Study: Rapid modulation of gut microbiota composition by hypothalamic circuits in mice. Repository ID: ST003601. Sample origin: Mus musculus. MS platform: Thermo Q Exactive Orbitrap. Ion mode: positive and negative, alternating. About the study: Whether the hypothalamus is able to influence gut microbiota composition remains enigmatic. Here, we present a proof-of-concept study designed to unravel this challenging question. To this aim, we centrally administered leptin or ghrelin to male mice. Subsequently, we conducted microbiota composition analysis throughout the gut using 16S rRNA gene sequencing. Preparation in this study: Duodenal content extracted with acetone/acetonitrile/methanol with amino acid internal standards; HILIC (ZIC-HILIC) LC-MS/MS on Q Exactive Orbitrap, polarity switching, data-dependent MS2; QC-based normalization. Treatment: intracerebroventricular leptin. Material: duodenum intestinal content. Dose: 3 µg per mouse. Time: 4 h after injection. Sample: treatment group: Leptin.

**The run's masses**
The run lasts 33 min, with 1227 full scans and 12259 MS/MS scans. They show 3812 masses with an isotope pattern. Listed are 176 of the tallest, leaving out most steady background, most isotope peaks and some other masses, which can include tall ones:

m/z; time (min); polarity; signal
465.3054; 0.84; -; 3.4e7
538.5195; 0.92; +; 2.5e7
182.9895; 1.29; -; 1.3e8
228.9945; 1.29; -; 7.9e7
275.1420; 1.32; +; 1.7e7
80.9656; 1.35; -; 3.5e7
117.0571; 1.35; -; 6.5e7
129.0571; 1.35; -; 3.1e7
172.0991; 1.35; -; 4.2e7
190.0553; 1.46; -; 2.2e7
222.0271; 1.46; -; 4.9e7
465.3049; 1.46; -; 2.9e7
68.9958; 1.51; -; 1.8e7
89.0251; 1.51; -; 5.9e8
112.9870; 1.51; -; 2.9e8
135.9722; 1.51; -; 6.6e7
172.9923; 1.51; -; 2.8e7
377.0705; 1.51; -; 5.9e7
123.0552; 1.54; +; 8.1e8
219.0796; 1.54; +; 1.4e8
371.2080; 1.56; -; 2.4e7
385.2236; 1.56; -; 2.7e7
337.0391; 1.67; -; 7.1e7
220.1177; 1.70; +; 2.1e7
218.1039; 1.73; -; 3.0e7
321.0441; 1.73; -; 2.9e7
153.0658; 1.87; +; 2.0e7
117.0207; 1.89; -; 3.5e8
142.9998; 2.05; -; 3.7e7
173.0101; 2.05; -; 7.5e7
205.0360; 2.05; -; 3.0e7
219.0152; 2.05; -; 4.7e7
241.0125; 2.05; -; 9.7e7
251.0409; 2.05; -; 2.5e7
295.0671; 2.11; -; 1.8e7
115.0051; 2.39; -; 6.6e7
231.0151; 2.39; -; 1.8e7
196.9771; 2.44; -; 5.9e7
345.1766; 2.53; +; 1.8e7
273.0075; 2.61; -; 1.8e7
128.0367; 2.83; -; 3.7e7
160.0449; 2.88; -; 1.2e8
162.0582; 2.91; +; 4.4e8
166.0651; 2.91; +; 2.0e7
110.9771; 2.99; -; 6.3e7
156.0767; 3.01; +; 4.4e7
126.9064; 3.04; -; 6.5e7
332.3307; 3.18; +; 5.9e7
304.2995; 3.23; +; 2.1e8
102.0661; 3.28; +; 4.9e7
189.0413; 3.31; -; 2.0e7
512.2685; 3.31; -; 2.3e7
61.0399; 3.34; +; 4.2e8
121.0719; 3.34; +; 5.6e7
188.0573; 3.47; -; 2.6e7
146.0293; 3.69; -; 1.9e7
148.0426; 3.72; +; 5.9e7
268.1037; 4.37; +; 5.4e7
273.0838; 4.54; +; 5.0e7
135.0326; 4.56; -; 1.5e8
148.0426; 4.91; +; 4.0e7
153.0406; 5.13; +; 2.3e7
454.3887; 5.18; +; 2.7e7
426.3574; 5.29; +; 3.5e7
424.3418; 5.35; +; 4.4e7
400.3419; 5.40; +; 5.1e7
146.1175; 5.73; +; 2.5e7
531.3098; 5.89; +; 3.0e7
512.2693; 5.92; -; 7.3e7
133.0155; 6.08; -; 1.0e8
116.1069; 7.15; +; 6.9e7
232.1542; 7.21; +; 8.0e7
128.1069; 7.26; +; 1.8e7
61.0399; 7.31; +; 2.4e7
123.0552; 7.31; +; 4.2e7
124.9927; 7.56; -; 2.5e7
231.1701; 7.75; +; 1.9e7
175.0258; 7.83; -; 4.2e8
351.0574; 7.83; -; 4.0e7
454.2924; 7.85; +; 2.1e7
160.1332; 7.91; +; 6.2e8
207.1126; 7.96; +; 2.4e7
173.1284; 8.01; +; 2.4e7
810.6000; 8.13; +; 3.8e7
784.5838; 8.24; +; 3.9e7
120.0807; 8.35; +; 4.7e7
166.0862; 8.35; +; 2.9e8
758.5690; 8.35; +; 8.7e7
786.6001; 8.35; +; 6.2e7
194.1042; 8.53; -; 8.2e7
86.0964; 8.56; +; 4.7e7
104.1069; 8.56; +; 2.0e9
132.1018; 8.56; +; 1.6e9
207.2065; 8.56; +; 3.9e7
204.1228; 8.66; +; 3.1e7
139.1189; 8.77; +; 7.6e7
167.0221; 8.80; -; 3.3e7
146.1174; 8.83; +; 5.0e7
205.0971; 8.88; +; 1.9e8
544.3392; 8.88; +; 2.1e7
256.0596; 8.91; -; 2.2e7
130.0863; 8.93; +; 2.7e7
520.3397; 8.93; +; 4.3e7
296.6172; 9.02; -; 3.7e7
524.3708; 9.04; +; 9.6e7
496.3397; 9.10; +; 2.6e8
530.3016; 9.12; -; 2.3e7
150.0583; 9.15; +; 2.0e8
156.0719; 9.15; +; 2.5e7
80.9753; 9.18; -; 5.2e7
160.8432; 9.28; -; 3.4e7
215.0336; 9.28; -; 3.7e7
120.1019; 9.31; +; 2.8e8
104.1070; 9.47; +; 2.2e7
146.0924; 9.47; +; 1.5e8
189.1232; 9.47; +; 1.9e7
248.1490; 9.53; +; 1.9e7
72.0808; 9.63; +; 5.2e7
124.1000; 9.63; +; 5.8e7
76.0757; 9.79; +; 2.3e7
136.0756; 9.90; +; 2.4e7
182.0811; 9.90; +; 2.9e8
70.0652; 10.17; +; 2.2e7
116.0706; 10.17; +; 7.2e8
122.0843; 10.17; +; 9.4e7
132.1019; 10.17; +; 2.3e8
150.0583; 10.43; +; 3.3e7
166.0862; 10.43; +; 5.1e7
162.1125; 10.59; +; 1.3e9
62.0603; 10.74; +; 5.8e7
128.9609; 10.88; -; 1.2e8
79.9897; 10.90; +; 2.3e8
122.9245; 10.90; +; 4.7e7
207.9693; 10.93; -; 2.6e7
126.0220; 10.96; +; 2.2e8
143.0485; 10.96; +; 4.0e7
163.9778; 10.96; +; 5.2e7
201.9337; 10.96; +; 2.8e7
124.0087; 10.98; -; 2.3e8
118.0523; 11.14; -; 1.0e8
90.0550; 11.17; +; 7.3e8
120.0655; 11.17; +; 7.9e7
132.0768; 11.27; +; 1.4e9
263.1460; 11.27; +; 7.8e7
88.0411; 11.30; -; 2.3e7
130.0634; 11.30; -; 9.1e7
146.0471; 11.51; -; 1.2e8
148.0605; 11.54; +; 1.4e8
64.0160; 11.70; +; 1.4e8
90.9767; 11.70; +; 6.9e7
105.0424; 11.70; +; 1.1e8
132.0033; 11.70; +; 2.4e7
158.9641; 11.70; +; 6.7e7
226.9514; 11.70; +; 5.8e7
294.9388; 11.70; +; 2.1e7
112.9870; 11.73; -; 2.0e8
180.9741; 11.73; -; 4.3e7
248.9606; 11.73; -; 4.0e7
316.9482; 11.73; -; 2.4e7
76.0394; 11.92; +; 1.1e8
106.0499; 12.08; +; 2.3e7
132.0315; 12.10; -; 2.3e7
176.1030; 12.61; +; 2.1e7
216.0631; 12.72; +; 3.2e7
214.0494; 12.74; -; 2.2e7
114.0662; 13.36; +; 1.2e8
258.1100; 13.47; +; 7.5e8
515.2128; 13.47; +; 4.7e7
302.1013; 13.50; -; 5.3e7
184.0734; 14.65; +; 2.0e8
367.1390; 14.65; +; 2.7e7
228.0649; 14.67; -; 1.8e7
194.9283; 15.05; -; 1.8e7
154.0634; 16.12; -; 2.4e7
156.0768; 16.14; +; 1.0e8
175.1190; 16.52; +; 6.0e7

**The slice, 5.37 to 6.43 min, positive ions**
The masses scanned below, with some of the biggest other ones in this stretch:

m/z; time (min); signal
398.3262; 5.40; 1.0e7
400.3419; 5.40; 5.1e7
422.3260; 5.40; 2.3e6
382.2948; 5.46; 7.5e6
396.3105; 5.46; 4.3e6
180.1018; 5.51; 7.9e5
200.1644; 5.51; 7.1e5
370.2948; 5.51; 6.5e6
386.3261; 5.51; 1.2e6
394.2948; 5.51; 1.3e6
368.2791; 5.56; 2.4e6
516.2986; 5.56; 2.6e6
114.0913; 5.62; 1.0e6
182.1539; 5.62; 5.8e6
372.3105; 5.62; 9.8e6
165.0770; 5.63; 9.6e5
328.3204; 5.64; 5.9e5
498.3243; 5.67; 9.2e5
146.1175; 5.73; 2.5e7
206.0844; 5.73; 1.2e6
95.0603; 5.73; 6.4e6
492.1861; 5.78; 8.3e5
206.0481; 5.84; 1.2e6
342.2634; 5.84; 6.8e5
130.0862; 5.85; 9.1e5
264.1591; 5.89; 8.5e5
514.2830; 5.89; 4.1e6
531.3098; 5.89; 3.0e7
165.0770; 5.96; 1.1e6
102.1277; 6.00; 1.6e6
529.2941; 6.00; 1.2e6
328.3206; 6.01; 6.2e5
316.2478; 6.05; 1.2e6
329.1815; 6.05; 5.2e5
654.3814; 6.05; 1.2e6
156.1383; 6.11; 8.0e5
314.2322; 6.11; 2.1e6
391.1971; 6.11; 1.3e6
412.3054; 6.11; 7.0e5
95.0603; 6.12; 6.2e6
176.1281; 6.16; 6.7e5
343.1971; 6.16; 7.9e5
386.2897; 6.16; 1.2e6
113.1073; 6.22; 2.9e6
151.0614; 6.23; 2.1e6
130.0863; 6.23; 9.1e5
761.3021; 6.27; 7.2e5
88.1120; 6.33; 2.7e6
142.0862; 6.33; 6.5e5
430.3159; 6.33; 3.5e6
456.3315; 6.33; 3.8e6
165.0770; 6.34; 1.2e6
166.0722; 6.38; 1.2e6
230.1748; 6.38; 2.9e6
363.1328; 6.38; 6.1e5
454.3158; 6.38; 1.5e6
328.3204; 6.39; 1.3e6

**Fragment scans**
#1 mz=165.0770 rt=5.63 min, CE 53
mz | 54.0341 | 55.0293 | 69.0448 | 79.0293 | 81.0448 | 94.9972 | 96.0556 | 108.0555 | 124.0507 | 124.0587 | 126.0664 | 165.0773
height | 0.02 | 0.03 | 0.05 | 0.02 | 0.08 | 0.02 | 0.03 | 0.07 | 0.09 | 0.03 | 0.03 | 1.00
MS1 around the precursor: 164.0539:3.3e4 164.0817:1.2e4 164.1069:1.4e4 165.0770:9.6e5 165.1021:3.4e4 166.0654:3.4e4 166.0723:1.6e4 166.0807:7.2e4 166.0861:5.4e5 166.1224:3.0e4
Ion formula C7H9N4O+; adduct and structure open. Estimated probability 1.00. Likely class: Imidazopyrimidines.
Annotated peaks:
  54.0341 C3H4N+
  55.0293 C2H3N2+
  69.0448 C3H5N2+ loss of C4H4N2O
  79.0293 C4H3N2+ loss of C3H6N2O
  81.0448 C4H5N2+ loss of C3H4N2O
  96.0556 C4H6N3+ loss of C3H3NO
  108.0555 C5H6N3+ loss of C2H3NO
  124.0507 C5H6N3O+ loss of C2H3N
  126.0664 C5H8N3O+ loss of C2HN
  165.0773 precursor

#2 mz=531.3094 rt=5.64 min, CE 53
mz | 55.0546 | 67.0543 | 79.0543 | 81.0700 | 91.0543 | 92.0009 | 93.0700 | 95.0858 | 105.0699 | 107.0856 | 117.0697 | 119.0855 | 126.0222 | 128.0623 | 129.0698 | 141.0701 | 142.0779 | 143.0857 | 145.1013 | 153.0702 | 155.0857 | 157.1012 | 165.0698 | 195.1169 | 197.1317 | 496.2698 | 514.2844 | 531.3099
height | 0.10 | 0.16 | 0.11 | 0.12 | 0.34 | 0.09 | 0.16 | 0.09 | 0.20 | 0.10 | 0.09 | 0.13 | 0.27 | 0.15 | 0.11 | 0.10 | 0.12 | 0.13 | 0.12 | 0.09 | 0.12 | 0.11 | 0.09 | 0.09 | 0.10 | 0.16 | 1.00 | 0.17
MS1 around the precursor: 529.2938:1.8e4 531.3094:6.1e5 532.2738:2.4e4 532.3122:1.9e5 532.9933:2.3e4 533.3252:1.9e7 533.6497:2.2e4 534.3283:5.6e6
Best ion formula, uncertain: C26H47N2O7S+. This ion alone may not settle the call. Estimated probability 0.57.
Annotated peaks:
  55.0546 C4H7+
  67.0543 C5H7+
  79.0543 C6H7+
  81.0700 C6H9+
  91.0543 C7H7+
  93.0700 C7H9+
  95.0858 C7H11+
  105.0699 C8H9+
  107.0856 C8H11+
  117.0697 C9H9+
  119.0855 C9H11+
  126.0222 C2H8NO3S+
  128.0623 C10H8+•
  129.0698 C10H9+
  141.0701 C11H9+
  142.0779 C11H10+•
  143.0857 C11H11+
  145.1013 C11H13+
  155.0857 C12H11+
  157.1012 C12H13+
  197.1317 C15H17+
  514.2844 C26H44NO7S+ loss of NH3
  531.3099 precursor

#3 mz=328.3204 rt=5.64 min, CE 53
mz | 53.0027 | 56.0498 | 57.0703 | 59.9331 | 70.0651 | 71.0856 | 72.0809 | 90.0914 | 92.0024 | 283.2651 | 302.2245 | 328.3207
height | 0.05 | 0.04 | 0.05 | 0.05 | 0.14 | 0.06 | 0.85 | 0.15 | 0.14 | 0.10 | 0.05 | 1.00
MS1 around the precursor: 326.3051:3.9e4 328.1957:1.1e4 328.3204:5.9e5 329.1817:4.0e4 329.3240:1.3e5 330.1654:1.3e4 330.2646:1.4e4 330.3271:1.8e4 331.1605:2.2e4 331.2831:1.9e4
C20H42NO2+; most likely C20H41NO2 as [M+H]+. No structure assigned. Estimated probability 0.97. Likely class: Fatty Acyls.
Annotated peaks:
  53.0027 C3HO+
  56.0498 C3H6N+
  57.0703 C4H9+
  70.0651 C4H8N+
  71.0856 C5H11+
  72.0809 C4H10N+
  90.0914 C4H12NO+
  328.3207 precursor
Chance of each structure for C20H41NO2 [M+H]+:
  16% 2-(dimethylamino)ethyl hexadecanoate, CCCCCCCCCCCCCCCC(=O)OCCN(C)C
  9% 1-(dimethylamino)ethyl hexadecanoate, CCCCCCCCCCCCCCCC(=O)OC(C)N(C)C
  75% other

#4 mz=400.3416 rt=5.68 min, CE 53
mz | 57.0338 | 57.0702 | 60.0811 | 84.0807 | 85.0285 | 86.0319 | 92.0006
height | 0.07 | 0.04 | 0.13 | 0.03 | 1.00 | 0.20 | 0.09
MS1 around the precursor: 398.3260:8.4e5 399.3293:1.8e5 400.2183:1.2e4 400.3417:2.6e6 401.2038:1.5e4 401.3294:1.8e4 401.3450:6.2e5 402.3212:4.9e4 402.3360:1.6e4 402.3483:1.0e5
Ion formula C23H46NO4+; adduct and structure open. Estimated probability 1.00.
Annotated peaks:
  57.0338 C3H5O+
  57.0702 C4H9+
  60.0811 C3H10N+
  85.0285 C4H5O2+

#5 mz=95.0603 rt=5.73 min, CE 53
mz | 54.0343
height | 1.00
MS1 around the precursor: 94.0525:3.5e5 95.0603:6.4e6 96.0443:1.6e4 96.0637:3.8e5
Ion formula C5H7N2+; adduct and structure open. Estimated probability 1.00.
Annotated peaks:
  54.0343 C3H4N+ loss of C2H3N

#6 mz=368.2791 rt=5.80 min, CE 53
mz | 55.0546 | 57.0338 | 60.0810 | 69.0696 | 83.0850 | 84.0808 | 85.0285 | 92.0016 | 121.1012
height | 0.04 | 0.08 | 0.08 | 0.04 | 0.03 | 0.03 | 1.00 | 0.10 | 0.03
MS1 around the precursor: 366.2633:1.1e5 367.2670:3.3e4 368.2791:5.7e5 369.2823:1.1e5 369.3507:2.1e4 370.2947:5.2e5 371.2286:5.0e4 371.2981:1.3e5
Ion formula C21H38NO4+; adduct and structure open. Estimated probability 1.00. Likely class: Fatty Acyls.
Annotated peaks:
  55.0546 C4H7+
  57.0338 C3H5O+
  60.0810 C3H10N+
  85.0285 C4H5O2+

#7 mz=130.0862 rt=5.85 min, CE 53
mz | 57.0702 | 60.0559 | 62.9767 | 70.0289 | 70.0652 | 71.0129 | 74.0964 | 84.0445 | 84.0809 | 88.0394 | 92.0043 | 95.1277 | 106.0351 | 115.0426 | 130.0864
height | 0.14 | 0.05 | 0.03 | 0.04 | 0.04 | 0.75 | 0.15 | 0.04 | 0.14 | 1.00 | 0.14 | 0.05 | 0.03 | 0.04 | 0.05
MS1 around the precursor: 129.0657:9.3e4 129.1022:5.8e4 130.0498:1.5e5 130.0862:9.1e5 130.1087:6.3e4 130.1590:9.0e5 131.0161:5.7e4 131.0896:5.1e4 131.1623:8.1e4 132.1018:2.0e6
C6H12NO2+; most likely C6H11NO2 as [M+H]+. No structure assigned. Estimated probability 0.93.
Annotated peaks:
  57.0702 C4H9+ loss of C2H3NO2
  70.0652 C4H8N+ loss of C2H4O2
  71.0129 C3H3O2+ loss of C3H9N
  74.0964 C4H12N+ loss of C2O2
  84.0809 C5H10N+ loss of CH2O2
  88.0394 C3H6NO2+ loss of C3H6
  130.0864 precursor
Chance of each structure for C6H11NO2 [M+H]+:
  9% CC(C)NC(=O)C=CO (in silico)
  3% 3-propoxyprop-2-enamide, CCCOC=CC(N)=O
  3% 3-hydroxy-N-propylprop-2-enamide, CCCNC(=O)C=CO
  85% other

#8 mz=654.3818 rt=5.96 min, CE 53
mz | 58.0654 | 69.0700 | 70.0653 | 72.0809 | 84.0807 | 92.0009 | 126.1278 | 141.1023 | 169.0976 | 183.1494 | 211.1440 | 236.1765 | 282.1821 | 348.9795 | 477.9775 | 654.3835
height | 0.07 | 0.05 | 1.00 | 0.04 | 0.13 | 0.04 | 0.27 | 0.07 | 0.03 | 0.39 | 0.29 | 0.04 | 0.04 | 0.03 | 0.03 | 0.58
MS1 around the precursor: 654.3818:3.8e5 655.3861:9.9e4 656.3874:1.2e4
Low-mass fragments fit 141.1023 C7H13N2O+, 126.1278 C8H16N+, 84.0807 C5H10N+, 70.0653 C4H8N+, 58.0654 C3H8N+.

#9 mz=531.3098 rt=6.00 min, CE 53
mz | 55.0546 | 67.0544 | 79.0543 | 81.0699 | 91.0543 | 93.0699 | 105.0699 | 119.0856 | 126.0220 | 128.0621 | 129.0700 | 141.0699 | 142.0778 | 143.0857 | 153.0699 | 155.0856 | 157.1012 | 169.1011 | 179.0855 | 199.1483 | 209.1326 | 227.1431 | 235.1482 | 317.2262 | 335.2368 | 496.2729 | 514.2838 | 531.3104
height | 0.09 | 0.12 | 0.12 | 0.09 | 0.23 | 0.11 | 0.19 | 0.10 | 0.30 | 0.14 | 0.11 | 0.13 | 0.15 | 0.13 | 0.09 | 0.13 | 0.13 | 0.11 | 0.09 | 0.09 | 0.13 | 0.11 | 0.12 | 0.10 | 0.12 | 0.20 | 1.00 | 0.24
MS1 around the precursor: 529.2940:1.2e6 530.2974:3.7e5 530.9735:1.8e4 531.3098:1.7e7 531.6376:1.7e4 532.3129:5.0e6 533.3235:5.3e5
Best ion formula, uncertain: C26H47N2O7S+. This ion alone may not settle the call. Estimated probability 0.63.
Annotated peaks:
  55.0546 C4H7+
  67.0544 C5H7+
  79.0543 C6H7+
  81.0699 C6H9+
  91.0543 C7H7+
  93.0699 C7H9+
  105.0699 C8H9+
  119.0856 C9H11+
  126.0220 C2H8NO3S+
  128.0621 C10H8+•
  129.0700 C10H9+
  141.0699 C11H9+
  142.0778 C11H10+•
  143.0857 C11H11+
  155.0856 C12H11+
  157.1012 C12H13+
  169.1011 C13H13+
  199.1483 C15H19+
  227.1431 C16H19O+
  496.2729 C26H42NO6S+ loss of H2O + NH3
  514.2838 C26H44NO7S+ loss of NH3
  531.3104 precursor

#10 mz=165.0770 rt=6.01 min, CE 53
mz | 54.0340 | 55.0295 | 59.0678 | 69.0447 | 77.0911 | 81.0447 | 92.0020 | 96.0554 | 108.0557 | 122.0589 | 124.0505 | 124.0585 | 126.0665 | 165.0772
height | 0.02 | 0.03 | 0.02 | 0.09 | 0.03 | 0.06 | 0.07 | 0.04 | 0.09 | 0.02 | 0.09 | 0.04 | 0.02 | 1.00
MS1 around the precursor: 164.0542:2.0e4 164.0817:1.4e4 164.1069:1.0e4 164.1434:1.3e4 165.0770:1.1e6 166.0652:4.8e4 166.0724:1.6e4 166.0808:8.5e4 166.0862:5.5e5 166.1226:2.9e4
Ion formula C7H9N4O+; adduct and structure open. Estimated probability 0.96.
Annotated peaks:
  54.0340 C3H4N+
  55.0295 C2H3N2+
  69.0447 C3H5N2+ loss of C4H4N2O
  81.0447 C4H5N2+ loss of C3H4N2O
  96.0554 C4H6N3+ loss of C3H3NO
  108.0557 C5H6N3+ loss of C2H3NO
  122.0589 C5H6N4+•
  124.0505 C5H6N3O+ loss of C2H3N
  126.0665 C5H8N3O+ loss of C2HN
  165.0772 precursor

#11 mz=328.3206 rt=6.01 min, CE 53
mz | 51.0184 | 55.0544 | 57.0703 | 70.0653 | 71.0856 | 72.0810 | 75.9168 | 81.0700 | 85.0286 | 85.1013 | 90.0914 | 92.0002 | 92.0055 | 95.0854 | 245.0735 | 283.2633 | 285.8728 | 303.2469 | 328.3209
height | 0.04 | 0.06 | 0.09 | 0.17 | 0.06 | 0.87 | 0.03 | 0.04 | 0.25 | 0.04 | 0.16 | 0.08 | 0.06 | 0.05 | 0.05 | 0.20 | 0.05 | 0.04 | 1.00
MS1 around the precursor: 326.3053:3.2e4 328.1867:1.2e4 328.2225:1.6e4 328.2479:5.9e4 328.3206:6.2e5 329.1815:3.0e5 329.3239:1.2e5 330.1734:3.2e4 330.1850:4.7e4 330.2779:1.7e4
C20H42NO2+; most likely C20H41NO2 as [M+H]+. No structure assigned. Estimated probability 0.94. Likely class: Fatty Acyls.
Annotated peaks:
  55.0544 C4H7+
  57.0703 C4H9+
  70.0653 C4H8N+
  71.0856 C5H11+
  72.0810 C4H10N+
  81.0700 C6H9+
  85.0286 C4H5O2+
  85.1013 C6H13+
  90.0914 C4H12NO+
  95.0854 C7H11+
  283.2633 C18H35O2+ loss of C2H7N
  328.3209 precursor
Chance of each structure for C20H41NO2 [M+H]+:
  16% 2-(dimethylamino)ethyl hexadecanoate, CCCCCCCCCCCCCCCC(=O)OCCN(C)C
  9% 1-(dimethylamino)ethyl hexadecanoate, CCCCCCCCCCCCCCCC(=O)OC(C)N(C)C
  75% other

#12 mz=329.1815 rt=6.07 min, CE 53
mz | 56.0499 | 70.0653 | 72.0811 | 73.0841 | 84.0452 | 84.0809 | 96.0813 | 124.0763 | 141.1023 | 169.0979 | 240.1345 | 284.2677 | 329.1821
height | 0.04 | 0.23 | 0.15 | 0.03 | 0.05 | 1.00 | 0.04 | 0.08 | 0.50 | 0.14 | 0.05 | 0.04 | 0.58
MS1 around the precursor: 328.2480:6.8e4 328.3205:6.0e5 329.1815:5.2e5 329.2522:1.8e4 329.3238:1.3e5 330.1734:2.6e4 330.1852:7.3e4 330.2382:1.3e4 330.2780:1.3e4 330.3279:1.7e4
Ranked ion formulas (unconfirmed): C14H25N4O5+ 0.67. The first would be C14H24N4O5 as [M+H]+. Under C14H25N4O5+: peaks explained: 240.1345 C11H18N3O3+, 169.0979 C8H13N2O2+, 141.1023 C7H13N2O+, 124.0763 C7H10NO+, 96.0813 C6H10N+, 84.0809 C5H10N+, 84.0452 C4H6NO+, 72.0811 C4H10N+, 70.0653 C4H8N+.

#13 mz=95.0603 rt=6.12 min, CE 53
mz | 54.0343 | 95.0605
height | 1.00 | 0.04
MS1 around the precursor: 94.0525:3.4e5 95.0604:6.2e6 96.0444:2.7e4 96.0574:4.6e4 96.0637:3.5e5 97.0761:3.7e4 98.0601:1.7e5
Ion formula C5H7N2+; adduct and structure open. Estimated probability 1.00.
Annotated peaks:
  54.0343 C3H4N+ loss of C2H3N
  95.0605 precursor

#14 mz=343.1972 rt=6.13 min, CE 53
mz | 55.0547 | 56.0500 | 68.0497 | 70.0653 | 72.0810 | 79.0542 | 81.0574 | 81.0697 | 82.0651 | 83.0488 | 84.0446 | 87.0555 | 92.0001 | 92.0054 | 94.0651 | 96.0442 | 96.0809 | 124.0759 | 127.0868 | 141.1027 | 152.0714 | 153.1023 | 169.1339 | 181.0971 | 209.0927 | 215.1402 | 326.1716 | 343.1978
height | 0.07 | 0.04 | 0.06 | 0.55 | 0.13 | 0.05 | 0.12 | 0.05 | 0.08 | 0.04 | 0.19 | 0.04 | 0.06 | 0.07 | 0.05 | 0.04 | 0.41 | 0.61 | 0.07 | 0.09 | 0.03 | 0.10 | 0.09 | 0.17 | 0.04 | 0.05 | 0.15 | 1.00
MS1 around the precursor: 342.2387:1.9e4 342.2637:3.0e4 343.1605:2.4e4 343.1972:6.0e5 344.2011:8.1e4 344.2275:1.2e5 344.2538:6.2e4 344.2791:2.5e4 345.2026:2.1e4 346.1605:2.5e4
Best ion formula, uncertain: C15H27N4O5+. The call may need more than this one scan. Estimated probability 0.65.
Annotated peaks:
  55.0547 C4H7+
  56.0500 C3H6N+
  68.0497 C4H6N+
  70.0653 C4H8N+
  72.0810 C4H10N+
  79.0542 C6H7+
  81.0697 C6H9+
  82.0651 C5H8N+
  83.0488 C5H7O+
  84.0446 C4H6NO+
  87.0555 C3H7N2O+
  92.0001 C4N2O+•
  94.0651 C6H8N+
  96.0442 C5H6NO+
  96.0809 C6H10N+
  124.0759 C7H10NO+
  127.0868 C6H11N2O+
  141.1027 C7H13N2O+
  152.0714 C8H10NO2+
  153.1023 C8H13N2O+
  169.1339 C9H17N2O+
  181.0971 C9H13N2O2+
  209.0927 C10H13N2O3+
  215.1402 C10H19N2O3+
  326.1716 C15H24N3O5+ loss of NH3
  343.1978 precursor

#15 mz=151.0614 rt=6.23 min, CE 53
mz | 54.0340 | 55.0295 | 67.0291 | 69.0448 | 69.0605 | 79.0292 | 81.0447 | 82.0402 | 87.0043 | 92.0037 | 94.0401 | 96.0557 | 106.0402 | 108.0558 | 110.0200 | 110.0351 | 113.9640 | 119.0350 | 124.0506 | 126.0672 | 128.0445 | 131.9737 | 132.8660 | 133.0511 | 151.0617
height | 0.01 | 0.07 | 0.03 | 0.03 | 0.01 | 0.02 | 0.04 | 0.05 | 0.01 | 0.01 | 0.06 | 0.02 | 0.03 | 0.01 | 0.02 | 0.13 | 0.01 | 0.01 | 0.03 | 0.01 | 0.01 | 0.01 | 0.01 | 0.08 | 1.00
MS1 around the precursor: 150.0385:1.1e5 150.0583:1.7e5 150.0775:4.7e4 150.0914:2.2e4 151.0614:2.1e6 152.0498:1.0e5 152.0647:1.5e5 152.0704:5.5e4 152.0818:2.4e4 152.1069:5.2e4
Ion formula C6H7N4O+; adduct and structure open. Estimated probability 1.00. Likely class: Imidazopyrimidines.
Annotated peaks:
  54.0340 C3H4N+ loss of C3H3N3O
  55.0295 C2H3N2+ loss of C4H4N2O
  67.0291 C3H3N2+ loss of C3H4N2O
  69.0448 C3H5N2+ loss of C3H2N2O
  79.0292 C4H3N2+ loss of C2H4N2O
  81.0447 C4H5N2+ loss of C2H2N2O
  82.0402 C3H4N3+ loss of C3H3NO
  94.0401 C4H4N3+ loss of C2H3NO
  96.0557 C4H6N3+ loss of C2HNO
  106.0402 C5H4N3+ loss of CH3NO
  108.0558 C5H6N3+ loss of HNCO
  110.0351 C4H4N3O+ loss of C2H3N
  119.0350 C5H3N4+ loss of CH4O
  124.0506 C5H6N3O+ loss of HCN
  133.0511 C6H5N4+ loss of H2O
  151.0617 precursor

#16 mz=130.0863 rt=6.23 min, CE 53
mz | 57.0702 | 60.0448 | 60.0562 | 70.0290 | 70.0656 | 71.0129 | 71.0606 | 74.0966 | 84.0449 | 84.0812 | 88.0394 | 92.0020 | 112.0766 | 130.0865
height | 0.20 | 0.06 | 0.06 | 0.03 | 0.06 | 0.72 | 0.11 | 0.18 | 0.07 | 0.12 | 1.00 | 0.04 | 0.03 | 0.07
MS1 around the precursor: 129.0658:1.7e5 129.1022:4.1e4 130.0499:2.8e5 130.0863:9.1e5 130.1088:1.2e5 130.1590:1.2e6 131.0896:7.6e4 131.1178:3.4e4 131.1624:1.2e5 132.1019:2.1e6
Ion formula C6H12NO2+; adduct and structure open. Possibly formed in the source. Estimated probability 1.00.
Annotated peaks:
  57.0702 C4H9+ loss of C2H3NO2
  60.0448 C2H6NO+ loss of C4H6O
  70.0656 C4H8N+ loss of C2H4O2
  71.0129 C3H3O2+ loss of C3H9N
  74.0966 C4H12N+ loss of C2O2
  84.0449 C4H6NO+ loss of C2H6O
  84.0812 C5H10N+ loss of CH2O2
  88.0394 C3H6NO2+ loss of C3H6
  130.0865 precursor

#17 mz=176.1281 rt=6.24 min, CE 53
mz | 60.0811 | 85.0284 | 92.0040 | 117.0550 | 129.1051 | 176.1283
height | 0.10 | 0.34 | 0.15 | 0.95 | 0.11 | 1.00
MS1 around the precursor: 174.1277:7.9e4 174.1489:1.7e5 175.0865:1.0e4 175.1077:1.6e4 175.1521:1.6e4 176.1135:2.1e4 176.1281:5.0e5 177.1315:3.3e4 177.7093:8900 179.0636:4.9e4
C8H18NO3+; most likely C8H17NO3 as [M+H]+. No structure assigned. Estimated probability 0.70.
Annotated peaks:
  60.0811 C3H10N+
  85.0284 C4H5O2+
  117.0550 C5H9O3+ loss of C3H9N
  176.1283 precursor

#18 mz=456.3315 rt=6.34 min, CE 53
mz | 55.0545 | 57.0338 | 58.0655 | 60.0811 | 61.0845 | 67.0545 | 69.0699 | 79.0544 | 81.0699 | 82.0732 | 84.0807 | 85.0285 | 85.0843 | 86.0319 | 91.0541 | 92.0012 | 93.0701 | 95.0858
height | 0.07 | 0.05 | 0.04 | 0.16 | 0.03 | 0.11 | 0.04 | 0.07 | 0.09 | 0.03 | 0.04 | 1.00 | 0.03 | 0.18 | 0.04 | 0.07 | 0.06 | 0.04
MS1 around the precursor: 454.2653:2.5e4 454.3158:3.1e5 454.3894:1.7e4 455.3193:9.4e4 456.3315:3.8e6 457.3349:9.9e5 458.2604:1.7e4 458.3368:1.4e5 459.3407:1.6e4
Level 3: CAR 18:2;O2 | C25H45NO6 | [M+H]+.
Annotated peaks:
  55.0545 C4H7+
  57.0338 C3H5O+
  58.0655 C3H8N+
  60.0811 C3H10N+
  67.0545 C5H7+
  69.0699 C5H9+
  79.0544 C6H7+
  81.0699 C6H9+
  84.0807 C5H10N+
  85.0285 C4H5O2+
  93.0701 C7H9+
  95.0858 C7H11+

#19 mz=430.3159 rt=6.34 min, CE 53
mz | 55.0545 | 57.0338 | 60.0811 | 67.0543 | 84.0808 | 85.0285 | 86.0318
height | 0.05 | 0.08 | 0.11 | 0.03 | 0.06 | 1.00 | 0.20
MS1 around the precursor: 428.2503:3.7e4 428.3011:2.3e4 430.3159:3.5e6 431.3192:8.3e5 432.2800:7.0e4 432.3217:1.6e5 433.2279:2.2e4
Fragments are those of a acylcarnitine. Mass fits CAR 16:1;O2, C23H43NO6, as [M+H]+.
Annotated peaks:
  55.0545 C4H7+
  57.0338 C3H5O+
  60.0811 C3H10N+
  84.0808 C5H10N+
  85.0285 C4H5O2+

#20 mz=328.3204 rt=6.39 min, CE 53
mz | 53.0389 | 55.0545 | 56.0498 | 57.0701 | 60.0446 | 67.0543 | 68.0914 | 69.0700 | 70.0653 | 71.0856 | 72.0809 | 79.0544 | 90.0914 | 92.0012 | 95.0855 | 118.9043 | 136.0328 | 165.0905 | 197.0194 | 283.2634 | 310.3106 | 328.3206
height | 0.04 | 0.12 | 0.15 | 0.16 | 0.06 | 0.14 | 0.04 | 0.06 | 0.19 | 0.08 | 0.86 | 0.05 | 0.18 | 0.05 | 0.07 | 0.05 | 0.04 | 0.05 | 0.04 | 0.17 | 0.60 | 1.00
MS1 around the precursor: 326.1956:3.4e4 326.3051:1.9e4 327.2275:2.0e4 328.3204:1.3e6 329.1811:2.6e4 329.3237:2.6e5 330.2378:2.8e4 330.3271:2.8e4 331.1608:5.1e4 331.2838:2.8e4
C20H42NO2+; most likely C20H41NO2 as [M+H]+. No structure assigned. Estimated probability 0.96.
Annotated peaks:
  53.0389 C4H5+
  55.0545 C4H7+
  56.0498 C3H6N+
  57.0701 C4H9+
  60.0446 C2H6NO+
  67.0543 C5H7+
  69.0700 C5H9+
  70.0653 C4H8N+
  71.0856 C5H11+
  72.0809 C4H10N+
  79.0544 C6H7+
  90.0914 C4H12NO+
  95.0855 C7H11+
  283.2634 C18H35O2+ loss of C2H7N
  310.3106 C20H40NO+ loss of H2O
  328.3206 precursor
Chance of each structure for C20H41NO2 [M+H]+:
  25% N-ethyl-N-(2-hydroxyethyl)hexadecanamide, CCCCCCCCCCCCCCCC(=O)N(CC)CCO
  14% 1-(dimethylamino)ethyl hexadecanoate, CCCCCCCCCCCCCCCC(=O)OC(C)N(C)C
  4% N-(4-hydroxybutyl)hexadecanamide, CCCCCCCCCCCCCCCC(=O)NCCCCO
  3% (2-amino-2-methylpropyl) hexadecanoate, CCCCCCCCCCCCCCCC(=O)OCC(C)(C)N
  3% 2-(dimethylamino)ethyl hexadecanoate, CCCCCCCCCCCCCCCC(=O)OCCN(C)C
  51% other

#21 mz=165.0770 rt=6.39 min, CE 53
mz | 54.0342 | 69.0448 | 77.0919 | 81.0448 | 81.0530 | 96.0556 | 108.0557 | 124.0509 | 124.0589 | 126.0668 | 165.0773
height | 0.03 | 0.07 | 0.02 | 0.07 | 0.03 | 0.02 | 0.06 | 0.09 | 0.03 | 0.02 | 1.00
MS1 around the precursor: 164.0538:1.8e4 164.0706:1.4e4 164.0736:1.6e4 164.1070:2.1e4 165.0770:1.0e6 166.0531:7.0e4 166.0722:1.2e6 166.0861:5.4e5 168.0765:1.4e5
Ion formula C7H9N4O+; adduct and structure open. Estimated probability 1.00.
Annotated peaks:
  54.0342 C3H4N+
  69.0448 C3H5N2+ loss of C4H4N2O
  81.0448 C4H5N2+ loss of C3H4N2O
  96.0556 C4H6N3+ loss of C3H3NO
  108.0557 C5H6N3+ loss of C2H3NO
  124.0509 C5H6N3O+ loss of C2H3N
  126.0668 C5H8N3O+ loss of C2HN
  165.0773 precursor

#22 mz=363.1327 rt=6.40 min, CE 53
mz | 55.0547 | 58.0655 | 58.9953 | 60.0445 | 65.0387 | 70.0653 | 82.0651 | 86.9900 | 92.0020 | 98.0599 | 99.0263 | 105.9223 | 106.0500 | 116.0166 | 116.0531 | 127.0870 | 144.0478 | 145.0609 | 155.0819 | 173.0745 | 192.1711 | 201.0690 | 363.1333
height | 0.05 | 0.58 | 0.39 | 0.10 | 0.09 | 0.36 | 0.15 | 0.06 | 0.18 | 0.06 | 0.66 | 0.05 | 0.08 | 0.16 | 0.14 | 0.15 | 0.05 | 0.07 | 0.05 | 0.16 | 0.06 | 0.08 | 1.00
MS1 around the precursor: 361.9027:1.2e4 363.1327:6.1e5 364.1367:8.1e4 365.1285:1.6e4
Low-mass fragments fit 155.0819 C7H11N2O2+, 145.0609 C5H9N2O3+, 127.0870 C6H11N2O+, 106.0500 C3H8NO3+, 98.0599 C5H8NO+, 82.0651 C5H8N+, 70.0653 C4H8N+, 65.0387 C5H5+, 60.0445 C2H6NO+, 58.0655 C3H8N+, 55.0547 C4H7+. Ranked ion formulas (unconfirmed): C13H23N4O6S+ 0.13.

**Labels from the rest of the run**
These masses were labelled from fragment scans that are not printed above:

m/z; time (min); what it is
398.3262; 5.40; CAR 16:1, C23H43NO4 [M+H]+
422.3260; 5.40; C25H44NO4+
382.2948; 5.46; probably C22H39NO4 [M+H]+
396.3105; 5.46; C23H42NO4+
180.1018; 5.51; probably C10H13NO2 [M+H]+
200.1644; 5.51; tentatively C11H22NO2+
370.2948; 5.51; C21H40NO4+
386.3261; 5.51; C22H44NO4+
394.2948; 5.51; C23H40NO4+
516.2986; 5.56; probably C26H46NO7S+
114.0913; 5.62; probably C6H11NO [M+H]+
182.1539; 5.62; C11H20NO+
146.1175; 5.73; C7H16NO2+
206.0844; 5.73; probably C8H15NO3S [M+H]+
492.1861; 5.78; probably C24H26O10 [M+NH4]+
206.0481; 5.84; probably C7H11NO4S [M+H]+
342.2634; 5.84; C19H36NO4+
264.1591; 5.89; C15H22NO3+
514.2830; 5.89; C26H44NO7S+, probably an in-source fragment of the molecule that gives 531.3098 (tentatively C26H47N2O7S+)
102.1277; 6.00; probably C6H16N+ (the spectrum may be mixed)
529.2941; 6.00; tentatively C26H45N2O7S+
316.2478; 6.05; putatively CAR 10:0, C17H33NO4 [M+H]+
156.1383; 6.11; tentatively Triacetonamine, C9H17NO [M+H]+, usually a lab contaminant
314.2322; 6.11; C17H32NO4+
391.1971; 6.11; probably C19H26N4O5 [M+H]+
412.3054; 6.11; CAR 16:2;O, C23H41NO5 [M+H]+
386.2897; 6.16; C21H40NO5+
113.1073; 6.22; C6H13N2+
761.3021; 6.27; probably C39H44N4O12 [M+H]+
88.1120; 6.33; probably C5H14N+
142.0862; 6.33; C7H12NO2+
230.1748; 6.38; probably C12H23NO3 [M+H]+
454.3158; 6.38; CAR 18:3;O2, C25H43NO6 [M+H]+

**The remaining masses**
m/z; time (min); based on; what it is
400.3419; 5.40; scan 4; C23H46NO4+
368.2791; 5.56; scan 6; C21H38NO4+
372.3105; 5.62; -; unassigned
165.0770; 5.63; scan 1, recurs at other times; C7H9N4O+ (perhaps background, or a peak's tail)
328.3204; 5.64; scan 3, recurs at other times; probably C20H41NO2 [M+H]+ (perhaps background, or a peak's tail)
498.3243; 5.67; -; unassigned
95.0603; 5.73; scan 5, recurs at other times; C5H7N2+ (perhaps background, or a peak's tail)
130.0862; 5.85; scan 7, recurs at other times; probably C6H11NO2 [M+H]+ (perhaps background, or a peak's tail)
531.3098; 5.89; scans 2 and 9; tentatively C26H47N2O7S+
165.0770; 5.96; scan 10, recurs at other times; C7H9N4O+ (perhaps background, or a peak's tail)
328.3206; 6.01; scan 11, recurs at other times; probably C20H41NO2 [M+H]+ (perhaps background, or a peak's tail)
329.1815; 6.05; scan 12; unassigned
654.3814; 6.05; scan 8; unassigned
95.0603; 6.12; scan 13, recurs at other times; C5H7N2+ (perhaps background, or a peak's tail)
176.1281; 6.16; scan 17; probably C8H17NO3 [M+H]+
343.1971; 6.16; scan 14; tentatively C15H27N4O5+
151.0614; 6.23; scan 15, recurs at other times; C6H7N4O+ (perhaps background, or a peak's tail)
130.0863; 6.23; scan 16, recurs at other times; C6H12NO2+ (perhaps background, or a peak's tail)
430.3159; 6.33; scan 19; CAR 16:1;O2, C23H43NO6 [M+H]+
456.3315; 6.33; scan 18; CAR 18:2;O2, C25H45NO6 [M+H]+
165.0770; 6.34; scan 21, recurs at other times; C7H9N4O+ (perhaps background, or a peak's tail)
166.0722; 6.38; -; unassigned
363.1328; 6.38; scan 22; unassigned
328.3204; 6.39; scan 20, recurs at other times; probably C20H41NO2 [M+H]+ (perhaps background, or a peak's tail)